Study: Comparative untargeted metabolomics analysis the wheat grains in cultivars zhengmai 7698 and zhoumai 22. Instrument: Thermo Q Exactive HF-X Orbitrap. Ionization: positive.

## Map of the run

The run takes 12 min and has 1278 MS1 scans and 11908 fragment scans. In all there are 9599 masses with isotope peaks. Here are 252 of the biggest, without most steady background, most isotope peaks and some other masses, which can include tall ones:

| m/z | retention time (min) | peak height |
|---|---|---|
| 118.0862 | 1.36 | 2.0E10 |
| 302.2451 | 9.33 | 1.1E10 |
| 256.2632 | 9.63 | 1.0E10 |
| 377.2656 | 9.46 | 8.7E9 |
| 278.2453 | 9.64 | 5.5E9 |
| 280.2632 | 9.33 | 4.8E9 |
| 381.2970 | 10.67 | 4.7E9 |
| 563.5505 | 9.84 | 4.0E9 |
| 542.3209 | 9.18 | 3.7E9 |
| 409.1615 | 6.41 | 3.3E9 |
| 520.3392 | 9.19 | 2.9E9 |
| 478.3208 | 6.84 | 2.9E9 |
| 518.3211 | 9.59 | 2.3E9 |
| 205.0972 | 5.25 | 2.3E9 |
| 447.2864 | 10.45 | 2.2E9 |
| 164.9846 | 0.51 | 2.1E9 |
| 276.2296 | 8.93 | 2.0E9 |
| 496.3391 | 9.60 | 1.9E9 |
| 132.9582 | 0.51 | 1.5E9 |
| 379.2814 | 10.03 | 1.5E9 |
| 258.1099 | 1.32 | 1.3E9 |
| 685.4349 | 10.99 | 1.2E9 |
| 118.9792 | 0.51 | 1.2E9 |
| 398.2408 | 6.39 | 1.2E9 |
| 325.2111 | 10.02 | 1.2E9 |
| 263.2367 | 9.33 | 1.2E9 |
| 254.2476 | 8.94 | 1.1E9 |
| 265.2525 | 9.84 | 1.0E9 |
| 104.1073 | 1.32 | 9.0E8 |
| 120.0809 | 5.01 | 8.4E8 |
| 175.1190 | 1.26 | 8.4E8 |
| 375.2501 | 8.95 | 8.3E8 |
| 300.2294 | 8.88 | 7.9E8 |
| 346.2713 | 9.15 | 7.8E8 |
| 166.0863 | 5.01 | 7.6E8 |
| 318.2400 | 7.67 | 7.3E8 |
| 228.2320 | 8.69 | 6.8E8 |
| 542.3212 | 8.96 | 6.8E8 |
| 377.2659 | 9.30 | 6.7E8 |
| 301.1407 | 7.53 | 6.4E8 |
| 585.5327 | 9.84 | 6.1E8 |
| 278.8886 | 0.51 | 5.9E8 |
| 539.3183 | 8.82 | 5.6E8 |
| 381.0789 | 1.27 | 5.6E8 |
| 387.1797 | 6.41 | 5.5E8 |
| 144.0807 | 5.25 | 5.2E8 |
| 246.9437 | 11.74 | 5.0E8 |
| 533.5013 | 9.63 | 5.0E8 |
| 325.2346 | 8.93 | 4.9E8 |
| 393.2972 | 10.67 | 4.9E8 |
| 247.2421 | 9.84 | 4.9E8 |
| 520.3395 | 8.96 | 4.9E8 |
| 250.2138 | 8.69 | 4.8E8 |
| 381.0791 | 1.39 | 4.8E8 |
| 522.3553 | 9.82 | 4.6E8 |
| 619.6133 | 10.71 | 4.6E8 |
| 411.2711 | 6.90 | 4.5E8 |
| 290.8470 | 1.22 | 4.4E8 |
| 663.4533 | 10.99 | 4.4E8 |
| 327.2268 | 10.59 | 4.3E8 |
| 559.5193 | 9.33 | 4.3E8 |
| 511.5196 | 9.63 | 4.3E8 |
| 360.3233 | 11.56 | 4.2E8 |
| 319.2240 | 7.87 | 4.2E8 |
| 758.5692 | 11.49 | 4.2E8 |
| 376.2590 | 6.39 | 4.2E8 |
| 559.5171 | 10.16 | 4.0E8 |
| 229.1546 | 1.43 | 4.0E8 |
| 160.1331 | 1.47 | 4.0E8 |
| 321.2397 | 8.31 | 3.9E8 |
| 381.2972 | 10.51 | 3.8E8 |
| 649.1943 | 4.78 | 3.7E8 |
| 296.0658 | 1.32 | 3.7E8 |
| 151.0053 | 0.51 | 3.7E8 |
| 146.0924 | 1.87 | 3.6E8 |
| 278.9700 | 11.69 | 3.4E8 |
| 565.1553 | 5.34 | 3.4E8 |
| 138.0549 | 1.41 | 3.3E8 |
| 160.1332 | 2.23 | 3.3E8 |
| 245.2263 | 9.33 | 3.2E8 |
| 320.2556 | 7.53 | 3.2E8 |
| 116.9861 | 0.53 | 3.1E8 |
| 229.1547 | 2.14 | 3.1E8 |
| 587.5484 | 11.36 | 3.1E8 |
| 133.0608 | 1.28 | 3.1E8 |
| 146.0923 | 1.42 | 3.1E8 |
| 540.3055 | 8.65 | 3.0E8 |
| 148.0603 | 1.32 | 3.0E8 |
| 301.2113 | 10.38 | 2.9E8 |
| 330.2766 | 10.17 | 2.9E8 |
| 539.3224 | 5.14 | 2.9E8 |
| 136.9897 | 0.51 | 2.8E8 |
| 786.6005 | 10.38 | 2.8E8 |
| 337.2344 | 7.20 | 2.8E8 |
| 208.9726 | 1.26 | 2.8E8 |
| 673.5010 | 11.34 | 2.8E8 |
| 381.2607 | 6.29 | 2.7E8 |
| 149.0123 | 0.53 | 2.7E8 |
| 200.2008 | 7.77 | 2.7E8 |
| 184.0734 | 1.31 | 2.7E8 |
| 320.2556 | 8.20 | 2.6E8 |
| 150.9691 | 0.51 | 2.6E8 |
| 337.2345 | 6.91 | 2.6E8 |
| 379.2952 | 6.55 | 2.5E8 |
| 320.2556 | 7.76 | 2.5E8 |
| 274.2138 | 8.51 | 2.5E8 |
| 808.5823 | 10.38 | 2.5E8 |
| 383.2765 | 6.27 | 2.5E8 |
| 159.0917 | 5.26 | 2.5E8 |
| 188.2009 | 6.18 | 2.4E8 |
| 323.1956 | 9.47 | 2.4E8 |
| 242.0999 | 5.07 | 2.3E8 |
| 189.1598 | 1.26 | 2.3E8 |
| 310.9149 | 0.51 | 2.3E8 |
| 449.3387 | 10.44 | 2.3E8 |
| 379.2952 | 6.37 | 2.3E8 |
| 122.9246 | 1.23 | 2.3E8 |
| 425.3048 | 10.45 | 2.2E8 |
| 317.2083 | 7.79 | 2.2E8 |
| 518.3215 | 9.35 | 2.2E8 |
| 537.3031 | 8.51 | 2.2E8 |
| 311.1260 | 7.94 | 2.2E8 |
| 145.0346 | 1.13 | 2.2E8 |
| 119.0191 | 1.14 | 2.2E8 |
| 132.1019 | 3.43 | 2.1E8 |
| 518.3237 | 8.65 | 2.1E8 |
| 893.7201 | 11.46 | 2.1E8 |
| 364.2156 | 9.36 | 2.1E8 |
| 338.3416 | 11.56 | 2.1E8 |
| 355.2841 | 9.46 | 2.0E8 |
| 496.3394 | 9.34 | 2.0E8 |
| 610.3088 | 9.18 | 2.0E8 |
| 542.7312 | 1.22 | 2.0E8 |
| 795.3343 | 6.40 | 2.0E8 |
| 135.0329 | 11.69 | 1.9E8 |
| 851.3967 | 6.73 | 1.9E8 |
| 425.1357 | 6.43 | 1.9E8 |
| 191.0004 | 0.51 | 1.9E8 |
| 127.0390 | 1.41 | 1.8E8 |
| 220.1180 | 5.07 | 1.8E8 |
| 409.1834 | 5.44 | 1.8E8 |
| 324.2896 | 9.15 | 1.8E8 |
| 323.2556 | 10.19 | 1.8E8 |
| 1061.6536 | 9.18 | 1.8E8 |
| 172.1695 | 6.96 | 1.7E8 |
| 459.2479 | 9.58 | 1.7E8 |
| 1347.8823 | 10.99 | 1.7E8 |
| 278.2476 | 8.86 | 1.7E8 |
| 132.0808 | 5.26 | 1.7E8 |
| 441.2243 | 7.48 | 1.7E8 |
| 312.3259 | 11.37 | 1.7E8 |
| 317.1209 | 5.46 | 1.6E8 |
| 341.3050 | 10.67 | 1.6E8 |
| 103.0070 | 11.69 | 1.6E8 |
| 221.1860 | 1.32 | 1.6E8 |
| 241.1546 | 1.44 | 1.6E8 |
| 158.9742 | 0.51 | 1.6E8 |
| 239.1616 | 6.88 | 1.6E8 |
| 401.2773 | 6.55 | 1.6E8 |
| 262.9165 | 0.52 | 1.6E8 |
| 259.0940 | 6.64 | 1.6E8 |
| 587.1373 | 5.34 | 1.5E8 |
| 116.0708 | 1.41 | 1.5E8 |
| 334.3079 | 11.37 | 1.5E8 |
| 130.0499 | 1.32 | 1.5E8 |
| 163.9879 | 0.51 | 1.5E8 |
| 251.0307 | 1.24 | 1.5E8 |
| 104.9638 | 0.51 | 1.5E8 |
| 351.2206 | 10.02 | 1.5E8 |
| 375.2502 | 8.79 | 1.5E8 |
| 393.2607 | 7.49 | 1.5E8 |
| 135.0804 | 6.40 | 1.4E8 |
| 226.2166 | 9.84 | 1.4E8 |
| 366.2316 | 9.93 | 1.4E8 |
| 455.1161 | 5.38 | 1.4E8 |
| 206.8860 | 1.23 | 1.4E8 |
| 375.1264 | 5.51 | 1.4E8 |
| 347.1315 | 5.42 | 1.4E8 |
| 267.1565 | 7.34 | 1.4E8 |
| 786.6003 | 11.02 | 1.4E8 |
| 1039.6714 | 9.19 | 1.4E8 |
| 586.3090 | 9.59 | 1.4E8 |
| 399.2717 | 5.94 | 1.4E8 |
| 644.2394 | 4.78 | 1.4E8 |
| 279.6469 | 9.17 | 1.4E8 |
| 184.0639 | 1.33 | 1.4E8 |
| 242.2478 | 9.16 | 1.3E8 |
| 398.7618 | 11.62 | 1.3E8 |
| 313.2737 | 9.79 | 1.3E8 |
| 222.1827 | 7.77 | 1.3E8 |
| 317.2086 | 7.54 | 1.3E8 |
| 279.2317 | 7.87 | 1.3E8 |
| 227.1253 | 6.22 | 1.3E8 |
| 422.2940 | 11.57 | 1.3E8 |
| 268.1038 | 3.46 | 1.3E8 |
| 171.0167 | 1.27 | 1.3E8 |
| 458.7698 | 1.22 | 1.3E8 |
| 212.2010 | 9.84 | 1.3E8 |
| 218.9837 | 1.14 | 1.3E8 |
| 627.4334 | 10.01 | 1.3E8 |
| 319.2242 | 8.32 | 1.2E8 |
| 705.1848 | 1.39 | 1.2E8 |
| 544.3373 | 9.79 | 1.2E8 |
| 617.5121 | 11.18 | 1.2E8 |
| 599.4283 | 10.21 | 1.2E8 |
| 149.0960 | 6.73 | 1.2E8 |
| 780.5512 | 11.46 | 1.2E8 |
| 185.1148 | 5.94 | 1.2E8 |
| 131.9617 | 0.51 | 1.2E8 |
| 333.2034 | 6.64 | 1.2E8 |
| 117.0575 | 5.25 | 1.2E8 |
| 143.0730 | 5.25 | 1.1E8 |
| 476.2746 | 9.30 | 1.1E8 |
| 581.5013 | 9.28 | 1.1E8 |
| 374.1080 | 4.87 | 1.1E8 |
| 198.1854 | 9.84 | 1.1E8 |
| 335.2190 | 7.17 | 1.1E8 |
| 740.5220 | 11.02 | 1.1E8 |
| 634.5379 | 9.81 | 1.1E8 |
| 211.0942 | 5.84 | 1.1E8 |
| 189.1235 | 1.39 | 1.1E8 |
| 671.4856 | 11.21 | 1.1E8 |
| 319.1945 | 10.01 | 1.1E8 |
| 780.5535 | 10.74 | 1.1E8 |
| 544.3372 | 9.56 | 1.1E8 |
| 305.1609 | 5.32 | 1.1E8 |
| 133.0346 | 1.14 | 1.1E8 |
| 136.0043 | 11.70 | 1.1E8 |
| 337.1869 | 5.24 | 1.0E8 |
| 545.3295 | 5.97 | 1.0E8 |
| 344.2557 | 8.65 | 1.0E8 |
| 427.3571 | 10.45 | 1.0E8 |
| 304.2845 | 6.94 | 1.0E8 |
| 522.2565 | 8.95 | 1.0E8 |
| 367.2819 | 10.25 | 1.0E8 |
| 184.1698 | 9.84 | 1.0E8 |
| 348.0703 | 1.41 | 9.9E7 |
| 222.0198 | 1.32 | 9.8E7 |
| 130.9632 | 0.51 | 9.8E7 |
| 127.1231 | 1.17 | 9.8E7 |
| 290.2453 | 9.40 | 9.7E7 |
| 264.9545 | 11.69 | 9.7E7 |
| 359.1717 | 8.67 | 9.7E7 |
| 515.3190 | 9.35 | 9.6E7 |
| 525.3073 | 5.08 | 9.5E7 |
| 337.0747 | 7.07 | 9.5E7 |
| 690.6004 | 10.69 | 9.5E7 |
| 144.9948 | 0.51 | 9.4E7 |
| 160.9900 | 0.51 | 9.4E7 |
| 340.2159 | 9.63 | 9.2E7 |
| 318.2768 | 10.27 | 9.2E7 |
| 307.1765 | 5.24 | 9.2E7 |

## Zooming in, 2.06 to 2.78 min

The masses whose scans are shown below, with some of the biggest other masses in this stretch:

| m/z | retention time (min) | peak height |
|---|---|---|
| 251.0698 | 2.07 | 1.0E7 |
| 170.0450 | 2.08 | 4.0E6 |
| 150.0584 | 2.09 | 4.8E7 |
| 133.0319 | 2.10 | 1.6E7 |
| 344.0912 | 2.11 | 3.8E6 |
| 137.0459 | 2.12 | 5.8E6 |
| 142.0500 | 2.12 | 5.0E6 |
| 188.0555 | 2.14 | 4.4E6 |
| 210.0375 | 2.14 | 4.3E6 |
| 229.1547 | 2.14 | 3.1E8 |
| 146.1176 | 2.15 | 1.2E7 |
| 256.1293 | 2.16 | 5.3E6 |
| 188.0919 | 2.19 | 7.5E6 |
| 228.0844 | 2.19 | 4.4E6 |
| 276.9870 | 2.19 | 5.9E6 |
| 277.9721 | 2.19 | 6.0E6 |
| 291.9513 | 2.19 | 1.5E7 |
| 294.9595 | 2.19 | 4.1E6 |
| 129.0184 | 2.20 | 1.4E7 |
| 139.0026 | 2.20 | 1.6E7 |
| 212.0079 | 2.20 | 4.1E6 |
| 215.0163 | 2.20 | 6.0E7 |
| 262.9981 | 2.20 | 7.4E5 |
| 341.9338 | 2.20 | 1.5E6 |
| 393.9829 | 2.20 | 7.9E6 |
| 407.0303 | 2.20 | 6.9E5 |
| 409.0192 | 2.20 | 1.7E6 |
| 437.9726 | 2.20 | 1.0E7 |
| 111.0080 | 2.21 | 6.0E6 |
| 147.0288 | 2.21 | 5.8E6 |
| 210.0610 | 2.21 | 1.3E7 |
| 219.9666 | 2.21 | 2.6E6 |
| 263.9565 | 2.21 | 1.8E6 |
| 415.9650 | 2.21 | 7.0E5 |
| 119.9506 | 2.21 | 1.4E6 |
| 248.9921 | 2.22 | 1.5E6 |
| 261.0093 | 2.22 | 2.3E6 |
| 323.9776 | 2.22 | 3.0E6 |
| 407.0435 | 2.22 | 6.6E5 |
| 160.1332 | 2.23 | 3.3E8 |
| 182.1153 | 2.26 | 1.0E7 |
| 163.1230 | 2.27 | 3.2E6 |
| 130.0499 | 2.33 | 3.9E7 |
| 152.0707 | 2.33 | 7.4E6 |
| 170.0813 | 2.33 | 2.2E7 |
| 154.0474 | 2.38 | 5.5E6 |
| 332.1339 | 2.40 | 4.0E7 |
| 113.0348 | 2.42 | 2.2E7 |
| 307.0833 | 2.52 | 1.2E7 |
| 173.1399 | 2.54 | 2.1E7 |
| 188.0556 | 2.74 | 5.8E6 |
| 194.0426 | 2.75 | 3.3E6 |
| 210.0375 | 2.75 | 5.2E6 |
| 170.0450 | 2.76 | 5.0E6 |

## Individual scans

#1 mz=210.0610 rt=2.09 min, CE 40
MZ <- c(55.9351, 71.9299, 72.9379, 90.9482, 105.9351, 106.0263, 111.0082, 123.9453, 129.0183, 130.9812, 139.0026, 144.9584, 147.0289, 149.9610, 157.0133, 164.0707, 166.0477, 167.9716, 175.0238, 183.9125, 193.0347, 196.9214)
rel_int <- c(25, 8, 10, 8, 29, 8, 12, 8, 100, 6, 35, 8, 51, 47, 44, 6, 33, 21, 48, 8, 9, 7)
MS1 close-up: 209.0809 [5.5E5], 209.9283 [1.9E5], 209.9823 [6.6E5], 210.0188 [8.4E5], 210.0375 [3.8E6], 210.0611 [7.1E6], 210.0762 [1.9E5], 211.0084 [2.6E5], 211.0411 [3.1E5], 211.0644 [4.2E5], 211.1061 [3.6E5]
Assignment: Likely formula C6H8O7 ([M+NH4]+, ion C6H12NO7+). Estimated probability 0.99.
Chance of each structure for C6H8O7 [M+NH4]+:
- Citric acid, O=C(O)CC(O)(CC(=O)O)C(=O)O, p=26%
- none of these, p=74%
Assigned peaks:
- 111.0082 = C5H3O3+
- 129.0183 = C5H5O4+
- 147.0289 = C5H7O5+ (loss of CH5NO2)
- 157.0133 = C6H5O5+ (loss of 2 H2O + NH3)
- 175.0238 = C6H7O6+ (loss of H2O + NH3)
- 193.0347 = C6H9O7+ (loss of NH3)

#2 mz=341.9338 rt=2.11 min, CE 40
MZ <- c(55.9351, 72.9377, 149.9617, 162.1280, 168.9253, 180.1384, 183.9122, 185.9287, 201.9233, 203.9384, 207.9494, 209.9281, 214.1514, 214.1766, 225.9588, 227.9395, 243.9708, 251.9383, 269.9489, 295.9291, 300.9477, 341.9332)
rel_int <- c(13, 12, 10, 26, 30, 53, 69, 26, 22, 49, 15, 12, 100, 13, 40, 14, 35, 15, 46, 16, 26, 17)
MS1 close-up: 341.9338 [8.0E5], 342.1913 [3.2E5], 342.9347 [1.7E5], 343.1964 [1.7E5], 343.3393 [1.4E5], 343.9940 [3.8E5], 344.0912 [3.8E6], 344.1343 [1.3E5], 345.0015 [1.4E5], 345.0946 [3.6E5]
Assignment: Likely inorganic or metal-containing ion. Estimated probability 0.80.

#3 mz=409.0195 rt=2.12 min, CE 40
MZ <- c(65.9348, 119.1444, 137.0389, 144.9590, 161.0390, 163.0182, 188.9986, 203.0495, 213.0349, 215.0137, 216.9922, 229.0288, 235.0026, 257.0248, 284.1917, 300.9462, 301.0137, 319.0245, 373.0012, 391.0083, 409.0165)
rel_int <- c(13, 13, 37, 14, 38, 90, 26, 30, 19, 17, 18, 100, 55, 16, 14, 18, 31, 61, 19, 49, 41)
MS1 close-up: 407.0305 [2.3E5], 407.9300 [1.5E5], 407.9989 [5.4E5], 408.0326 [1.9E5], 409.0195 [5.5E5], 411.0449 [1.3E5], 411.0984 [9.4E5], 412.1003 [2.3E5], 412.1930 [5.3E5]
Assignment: Likely metal adduct ion. Estimated probability 0.76.

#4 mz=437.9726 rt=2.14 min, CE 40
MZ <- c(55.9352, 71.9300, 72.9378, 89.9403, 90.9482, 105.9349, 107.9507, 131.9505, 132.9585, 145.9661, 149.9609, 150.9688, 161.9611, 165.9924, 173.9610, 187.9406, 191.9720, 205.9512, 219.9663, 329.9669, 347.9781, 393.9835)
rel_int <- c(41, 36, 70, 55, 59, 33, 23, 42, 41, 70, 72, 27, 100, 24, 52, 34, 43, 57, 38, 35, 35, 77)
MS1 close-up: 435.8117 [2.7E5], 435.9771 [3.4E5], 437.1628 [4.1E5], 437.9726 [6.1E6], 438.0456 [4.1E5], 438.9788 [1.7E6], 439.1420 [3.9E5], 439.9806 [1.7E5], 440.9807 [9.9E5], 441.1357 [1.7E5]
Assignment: Likely inorganic or metal-containing ion. Estimated probability 0.80.

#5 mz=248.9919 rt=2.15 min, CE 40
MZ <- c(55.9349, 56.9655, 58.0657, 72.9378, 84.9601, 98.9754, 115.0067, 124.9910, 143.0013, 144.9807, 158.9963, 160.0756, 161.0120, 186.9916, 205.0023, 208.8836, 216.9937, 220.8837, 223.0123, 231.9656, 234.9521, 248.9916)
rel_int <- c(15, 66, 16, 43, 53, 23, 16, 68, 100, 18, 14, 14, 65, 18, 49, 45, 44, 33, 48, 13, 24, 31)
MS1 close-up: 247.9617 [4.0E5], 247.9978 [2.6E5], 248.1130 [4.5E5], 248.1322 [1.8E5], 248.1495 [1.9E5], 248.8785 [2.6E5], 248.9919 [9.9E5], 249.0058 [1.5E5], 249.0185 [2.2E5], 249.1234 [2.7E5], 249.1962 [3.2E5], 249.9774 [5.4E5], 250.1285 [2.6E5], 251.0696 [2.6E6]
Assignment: Neutral losses: CO2 to 205.0023. The spectrum may be mixed.

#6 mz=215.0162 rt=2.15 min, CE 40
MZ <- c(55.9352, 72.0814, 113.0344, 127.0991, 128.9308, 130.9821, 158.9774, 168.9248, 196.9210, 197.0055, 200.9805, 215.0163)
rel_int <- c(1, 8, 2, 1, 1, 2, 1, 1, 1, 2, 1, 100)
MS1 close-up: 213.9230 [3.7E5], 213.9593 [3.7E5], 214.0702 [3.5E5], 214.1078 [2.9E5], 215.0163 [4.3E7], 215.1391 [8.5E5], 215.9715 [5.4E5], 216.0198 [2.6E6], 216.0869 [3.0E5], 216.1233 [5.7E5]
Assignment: Comes out with scan 1, and together they fit one molecule, C6H8O7, as [M+NH4]+ there and [M+Na]+ here. The ion is then C6H8NaO7+.

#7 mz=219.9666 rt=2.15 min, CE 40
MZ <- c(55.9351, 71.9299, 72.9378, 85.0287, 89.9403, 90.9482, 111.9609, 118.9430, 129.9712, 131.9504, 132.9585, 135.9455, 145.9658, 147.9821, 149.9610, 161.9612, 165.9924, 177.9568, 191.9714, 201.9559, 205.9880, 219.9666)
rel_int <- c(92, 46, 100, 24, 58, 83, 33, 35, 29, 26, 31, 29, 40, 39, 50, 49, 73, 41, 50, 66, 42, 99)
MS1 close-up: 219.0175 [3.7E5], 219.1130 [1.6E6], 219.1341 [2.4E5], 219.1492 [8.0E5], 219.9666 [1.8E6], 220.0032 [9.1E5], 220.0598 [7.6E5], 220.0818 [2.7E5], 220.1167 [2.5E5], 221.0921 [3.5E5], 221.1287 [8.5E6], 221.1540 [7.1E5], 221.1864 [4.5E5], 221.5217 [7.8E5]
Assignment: Likely inorganic or metal-containing ion. Estimated probability 0.80. The spectrum may be mixed.

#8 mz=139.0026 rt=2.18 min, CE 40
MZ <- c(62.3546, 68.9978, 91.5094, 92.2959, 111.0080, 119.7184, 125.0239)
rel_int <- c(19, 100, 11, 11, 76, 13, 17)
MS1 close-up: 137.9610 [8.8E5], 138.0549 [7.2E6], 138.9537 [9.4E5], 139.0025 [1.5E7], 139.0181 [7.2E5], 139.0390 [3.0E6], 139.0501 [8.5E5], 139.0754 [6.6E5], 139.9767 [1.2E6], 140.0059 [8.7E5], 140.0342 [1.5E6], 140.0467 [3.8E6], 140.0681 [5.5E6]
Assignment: Composition C6H3O4+; not identified further. Estimated probability 0.98.
Assigned peaks:
- 68.9978 = C3HO2+ (loss of C3H2O2)
- 111.0080 = C5H3O3+ (loss of CO)

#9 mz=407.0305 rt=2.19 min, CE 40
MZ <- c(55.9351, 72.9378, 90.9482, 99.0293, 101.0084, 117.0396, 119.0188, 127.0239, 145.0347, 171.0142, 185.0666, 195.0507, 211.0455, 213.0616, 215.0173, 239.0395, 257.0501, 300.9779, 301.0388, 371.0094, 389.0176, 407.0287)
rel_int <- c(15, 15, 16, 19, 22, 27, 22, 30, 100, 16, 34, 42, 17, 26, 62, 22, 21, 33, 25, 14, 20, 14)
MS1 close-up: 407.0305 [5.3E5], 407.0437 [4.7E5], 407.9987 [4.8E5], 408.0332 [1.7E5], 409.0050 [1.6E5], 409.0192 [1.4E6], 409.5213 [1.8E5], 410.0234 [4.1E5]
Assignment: C18H10F3N2O4S+ fits the precursor's mass; [M+H]+ of C18H9F3N2O4S. Structure not assigned.
Assigned peaks:
- 239.0395 = C11H7F2NO3+•
- 407.0287 = precursor

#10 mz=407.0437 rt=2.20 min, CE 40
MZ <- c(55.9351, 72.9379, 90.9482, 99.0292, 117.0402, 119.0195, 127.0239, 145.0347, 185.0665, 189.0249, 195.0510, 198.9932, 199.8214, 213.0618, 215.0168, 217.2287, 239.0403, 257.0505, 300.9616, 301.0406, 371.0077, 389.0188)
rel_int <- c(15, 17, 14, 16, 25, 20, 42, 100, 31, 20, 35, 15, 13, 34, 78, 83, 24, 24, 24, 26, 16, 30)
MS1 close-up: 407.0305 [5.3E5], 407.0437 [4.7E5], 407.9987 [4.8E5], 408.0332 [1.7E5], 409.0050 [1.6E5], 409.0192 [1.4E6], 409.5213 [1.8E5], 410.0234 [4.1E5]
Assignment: Comes out with scan 1, and together they fit one molecule, C6H8O7, as [M+NH4]+ there and [2M+Na]+ here. So this ion is probably C12H16NaO14+.

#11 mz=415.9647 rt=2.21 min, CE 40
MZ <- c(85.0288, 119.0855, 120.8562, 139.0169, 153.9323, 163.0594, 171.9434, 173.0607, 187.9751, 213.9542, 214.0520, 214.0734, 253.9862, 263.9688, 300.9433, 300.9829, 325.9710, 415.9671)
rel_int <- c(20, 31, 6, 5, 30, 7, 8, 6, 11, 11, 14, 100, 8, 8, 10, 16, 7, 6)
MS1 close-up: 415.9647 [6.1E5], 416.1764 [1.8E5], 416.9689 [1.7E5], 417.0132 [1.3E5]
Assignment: Small ions: 119.0855 C9H11+, 85.0288 C4H5O2+.

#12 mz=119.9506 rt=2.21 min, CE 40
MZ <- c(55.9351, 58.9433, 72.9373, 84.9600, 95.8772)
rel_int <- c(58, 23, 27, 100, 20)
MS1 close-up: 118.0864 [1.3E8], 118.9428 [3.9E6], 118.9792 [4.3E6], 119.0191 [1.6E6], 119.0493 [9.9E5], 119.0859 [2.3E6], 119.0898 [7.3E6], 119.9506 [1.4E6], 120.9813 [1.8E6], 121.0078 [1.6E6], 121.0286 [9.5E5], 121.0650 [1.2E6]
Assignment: Likely inorganic or metal-containing ion. Estimated probability 0.65. The spectrum may be mixed.

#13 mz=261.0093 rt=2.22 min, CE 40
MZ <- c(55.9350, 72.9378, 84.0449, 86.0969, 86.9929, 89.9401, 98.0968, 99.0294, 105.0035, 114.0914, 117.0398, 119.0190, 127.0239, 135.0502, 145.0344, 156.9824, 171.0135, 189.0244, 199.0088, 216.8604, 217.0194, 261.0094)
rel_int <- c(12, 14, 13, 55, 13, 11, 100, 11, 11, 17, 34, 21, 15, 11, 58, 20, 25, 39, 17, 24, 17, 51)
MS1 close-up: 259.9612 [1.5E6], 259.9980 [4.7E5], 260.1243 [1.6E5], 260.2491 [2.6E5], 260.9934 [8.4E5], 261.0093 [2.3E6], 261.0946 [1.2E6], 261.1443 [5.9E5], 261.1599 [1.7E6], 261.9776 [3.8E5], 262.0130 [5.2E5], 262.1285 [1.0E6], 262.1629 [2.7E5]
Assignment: No confident match or formula. The spectrum may be mixed.

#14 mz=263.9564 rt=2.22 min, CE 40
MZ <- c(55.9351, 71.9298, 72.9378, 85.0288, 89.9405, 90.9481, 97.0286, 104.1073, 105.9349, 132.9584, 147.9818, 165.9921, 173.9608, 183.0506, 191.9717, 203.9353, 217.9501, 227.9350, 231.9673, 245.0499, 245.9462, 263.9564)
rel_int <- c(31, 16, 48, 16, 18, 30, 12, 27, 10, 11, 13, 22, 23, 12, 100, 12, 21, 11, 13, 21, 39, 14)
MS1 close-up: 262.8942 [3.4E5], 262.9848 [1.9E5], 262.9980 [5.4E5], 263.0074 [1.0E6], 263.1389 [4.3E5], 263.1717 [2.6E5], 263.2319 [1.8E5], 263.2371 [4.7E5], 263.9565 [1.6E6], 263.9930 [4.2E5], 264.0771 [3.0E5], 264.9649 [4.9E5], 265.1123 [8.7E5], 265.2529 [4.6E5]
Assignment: Likely inorganic or metal-containing ion. Estimated probability 0.80.

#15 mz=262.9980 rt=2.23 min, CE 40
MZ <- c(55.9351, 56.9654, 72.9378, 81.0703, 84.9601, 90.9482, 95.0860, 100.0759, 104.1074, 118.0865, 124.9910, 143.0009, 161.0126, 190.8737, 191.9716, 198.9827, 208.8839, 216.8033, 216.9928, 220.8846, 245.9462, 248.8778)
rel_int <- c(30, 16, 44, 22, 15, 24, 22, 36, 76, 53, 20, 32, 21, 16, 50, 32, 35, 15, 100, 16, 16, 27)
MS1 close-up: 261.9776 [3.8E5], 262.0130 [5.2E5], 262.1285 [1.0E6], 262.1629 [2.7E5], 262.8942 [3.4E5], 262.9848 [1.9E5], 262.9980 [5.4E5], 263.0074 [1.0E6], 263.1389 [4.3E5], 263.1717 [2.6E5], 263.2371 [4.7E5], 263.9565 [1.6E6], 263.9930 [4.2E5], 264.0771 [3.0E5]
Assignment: Likely iron adduct ion: FeC9H9N3O3+. Estimated probability 0.86. The spectrum may be mixed.

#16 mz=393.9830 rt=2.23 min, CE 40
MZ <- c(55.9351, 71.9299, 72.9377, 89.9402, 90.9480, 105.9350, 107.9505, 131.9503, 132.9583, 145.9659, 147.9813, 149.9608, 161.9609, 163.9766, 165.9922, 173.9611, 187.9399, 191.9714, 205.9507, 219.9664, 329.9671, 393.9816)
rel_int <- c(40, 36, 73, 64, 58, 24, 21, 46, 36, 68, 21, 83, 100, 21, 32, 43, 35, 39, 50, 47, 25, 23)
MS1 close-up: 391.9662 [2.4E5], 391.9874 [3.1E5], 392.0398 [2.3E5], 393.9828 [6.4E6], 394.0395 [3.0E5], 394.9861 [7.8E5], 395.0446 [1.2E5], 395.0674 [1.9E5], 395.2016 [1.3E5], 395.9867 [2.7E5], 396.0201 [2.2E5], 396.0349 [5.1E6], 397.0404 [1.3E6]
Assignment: Likely inorganic or metal-containing ion. Estimated probability 0.80.

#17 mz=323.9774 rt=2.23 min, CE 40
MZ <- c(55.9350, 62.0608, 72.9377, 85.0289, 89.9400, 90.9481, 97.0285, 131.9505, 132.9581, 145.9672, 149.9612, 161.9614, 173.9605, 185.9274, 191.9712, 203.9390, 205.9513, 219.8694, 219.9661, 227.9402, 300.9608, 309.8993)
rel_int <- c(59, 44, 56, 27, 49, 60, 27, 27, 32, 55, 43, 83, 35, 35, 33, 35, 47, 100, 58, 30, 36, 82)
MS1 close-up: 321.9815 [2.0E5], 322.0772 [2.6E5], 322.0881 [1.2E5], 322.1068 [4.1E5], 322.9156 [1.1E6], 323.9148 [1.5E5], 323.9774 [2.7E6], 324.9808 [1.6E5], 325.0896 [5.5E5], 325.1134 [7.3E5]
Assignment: Likely inorganic or metal-containing ion. Estimated probability 0.80.

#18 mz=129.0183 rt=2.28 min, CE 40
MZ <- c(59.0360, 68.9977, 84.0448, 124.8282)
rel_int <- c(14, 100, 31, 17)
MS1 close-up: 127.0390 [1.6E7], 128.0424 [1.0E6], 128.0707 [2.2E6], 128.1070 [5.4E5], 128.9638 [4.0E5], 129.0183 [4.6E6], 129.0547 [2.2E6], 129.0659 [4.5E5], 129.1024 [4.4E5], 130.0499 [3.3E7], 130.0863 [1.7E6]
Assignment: Composition C5H5O4+; not identified further. Estimated probability 0.97.
Assigned peaks:
- 68.9977 = C3HO2+ (loss of C2H4O2)

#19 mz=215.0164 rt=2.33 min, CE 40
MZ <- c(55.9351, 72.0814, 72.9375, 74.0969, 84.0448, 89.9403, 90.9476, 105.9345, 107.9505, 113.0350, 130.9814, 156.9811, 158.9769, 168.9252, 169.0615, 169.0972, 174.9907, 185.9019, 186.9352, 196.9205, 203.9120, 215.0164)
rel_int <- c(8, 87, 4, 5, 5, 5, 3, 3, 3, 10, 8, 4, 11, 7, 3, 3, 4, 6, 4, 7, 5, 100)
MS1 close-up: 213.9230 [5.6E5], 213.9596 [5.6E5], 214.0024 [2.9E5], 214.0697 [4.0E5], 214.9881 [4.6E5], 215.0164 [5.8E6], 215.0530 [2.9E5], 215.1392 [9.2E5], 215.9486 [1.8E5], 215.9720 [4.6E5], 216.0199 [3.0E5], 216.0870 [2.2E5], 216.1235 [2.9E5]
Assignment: This mass peaks at the same time as that of scan 1, and together they fit one molecule, C6H8O7, as [M+NH4]+ there and [M+Na]+ here. That would make the ion C6H8NaO7+.

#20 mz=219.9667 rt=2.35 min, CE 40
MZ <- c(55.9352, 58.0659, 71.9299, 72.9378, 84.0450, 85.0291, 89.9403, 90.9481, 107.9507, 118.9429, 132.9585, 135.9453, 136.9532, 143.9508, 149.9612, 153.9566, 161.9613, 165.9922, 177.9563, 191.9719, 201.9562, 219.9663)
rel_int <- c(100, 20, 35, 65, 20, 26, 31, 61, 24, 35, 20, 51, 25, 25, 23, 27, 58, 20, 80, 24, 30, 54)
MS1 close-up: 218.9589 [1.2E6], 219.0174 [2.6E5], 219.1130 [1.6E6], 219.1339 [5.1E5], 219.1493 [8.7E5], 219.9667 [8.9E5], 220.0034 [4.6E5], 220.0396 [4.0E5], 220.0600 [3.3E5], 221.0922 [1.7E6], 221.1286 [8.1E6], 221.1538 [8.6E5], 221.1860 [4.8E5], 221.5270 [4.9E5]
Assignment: Likely inorganic or metal-containing ion. Estimated probability 0.80. The spectrum may be mixed.

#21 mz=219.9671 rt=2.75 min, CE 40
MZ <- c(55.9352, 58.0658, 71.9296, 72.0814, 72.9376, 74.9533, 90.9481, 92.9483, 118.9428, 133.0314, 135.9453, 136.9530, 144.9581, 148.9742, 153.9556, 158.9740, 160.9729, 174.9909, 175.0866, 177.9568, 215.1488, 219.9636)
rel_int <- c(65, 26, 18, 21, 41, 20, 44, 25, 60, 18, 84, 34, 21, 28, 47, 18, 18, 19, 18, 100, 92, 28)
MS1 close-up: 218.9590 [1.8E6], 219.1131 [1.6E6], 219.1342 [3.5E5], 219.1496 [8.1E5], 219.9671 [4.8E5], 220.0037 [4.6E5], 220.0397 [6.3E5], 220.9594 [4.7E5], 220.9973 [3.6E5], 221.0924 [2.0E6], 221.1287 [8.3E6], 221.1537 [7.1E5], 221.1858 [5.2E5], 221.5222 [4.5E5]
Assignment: Likely inorganic or metal-containing ion. Estimated probability 0.80. The spectrum may be mixed.

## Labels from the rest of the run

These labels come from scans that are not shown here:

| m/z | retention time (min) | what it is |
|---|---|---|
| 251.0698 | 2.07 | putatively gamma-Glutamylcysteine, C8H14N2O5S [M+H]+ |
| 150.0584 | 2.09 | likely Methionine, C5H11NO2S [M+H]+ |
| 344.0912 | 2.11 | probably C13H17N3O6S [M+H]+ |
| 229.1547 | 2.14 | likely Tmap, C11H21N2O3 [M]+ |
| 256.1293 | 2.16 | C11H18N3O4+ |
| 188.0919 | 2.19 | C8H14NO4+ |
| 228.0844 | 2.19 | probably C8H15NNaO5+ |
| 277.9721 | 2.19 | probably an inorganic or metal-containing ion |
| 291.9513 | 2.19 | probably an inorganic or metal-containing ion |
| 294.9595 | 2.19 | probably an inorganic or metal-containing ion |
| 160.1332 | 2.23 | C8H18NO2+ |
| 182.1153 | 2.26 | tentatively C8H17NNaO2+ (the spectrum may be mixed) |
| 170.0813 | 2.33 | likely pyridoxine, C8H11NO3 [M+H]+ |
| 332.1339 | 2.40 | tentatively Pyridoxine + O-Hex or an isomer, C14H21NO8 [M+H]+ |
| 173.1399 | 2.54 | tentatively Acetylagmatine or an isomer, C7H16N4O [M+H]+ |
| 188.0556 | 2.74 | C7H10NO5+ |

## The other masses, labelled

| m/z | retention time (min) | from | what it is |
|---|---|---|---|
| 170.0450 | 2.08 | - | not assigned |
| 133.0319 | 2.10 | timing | probably [M+H-NH3]+ of the molecule that gives 150.0584 (likely Methionine) |
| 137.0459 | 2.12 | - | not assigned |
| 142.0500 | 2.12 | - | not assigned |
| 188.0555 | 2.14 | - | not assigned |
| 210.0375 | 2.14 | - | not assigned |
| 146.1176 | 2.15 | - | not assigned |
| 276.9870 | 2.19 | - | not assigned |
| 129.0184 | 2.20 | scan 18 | C5H5O4+ |
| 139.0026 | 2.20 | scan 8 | C6H3O4+ |
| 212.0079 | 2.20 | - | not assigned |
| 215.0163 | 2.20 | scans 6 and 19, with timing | probably [M+Na]+ of the molecule that gives 210.0610 (C6H8O7) |
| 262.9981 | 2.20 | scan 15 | probably an iron adduct ion |
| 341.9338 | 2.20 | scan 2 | probably an inorganic or metal-containing ion |
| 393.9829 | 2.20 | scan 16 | probably an inorganic or metal-containing ion |
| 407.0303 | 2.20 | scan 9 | probably C18H9F3N2O4S [M+H]+ |
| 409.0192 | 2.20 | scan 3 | probably a metal adduct ion |
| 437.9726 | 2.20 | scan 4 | probably an inorganic or metal-containing ion |
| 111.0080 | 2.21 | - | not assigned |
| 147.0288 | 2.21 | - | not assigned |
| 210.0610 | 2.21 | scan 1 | probably C6H8O7 [M+NH4]+ |
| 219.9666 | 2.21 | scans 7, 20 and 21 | probably an inorganic or metal-containing ion |
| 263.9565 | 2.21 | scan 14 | probably an inorganic or metal-containing ion |
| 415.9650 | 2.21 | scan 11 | not assigned |
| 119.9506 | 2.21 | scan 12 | probably an inorganic or metal-containing ion |
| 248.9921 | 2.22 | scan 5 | not assigned |
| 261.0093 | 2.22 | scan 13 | not assigned |
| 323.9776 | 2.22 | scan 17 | probably an inorganic or metal-containing ion |
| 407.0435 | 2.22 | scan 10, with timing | probably [2M+Na]+ of the molecule that gives 210.0610 (C6H8O7) |
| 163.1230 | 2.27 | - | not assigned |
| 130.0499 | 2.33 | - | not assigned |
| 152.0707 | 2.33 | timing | probably [M+H-H2O]+ of the molecule that gives 170.0813 (likely pyridoxine) |
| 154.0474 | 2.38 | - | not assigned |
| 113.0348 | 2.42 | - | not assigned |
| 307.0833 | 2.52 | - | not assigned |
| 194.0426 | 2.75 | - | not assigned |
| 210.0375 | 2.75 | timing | probably [M+Na]+ of the molecule that gives 188.0556 (C7H9NO5) |
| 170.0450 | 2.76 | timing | probably [M+H-H2O]+ of the molecule that gives 188.0556 (C7H9NO5) |

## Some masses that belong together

- At 2.09 min, 2 masses probably come from one molecule, likely Methionine (C5H11NO2S): 150.0584 [M+H]+ and 133.0319 [M+H-NH3]+.
- At 2.21 min, 3 masses probably come from one molecule, C6H8O7: 210.0610 [M+NH4]+, 215.0163 [M+Na]+ and 407.0435 [2M+Na]+.
- At 2.33 min, 2 masses probably come from one molecule, likely pyridoxine (C8H11NO3): 170.0813 [M+H]+ and 152.0707 [M+H-H2O]+.
- At 2.74 min, 3 masses probably come from one molecule, C7H9NO5: 188.0556 [M+H]+, 210.0375 [M+Na]+ and 170.0450 [M+H-H2O]+.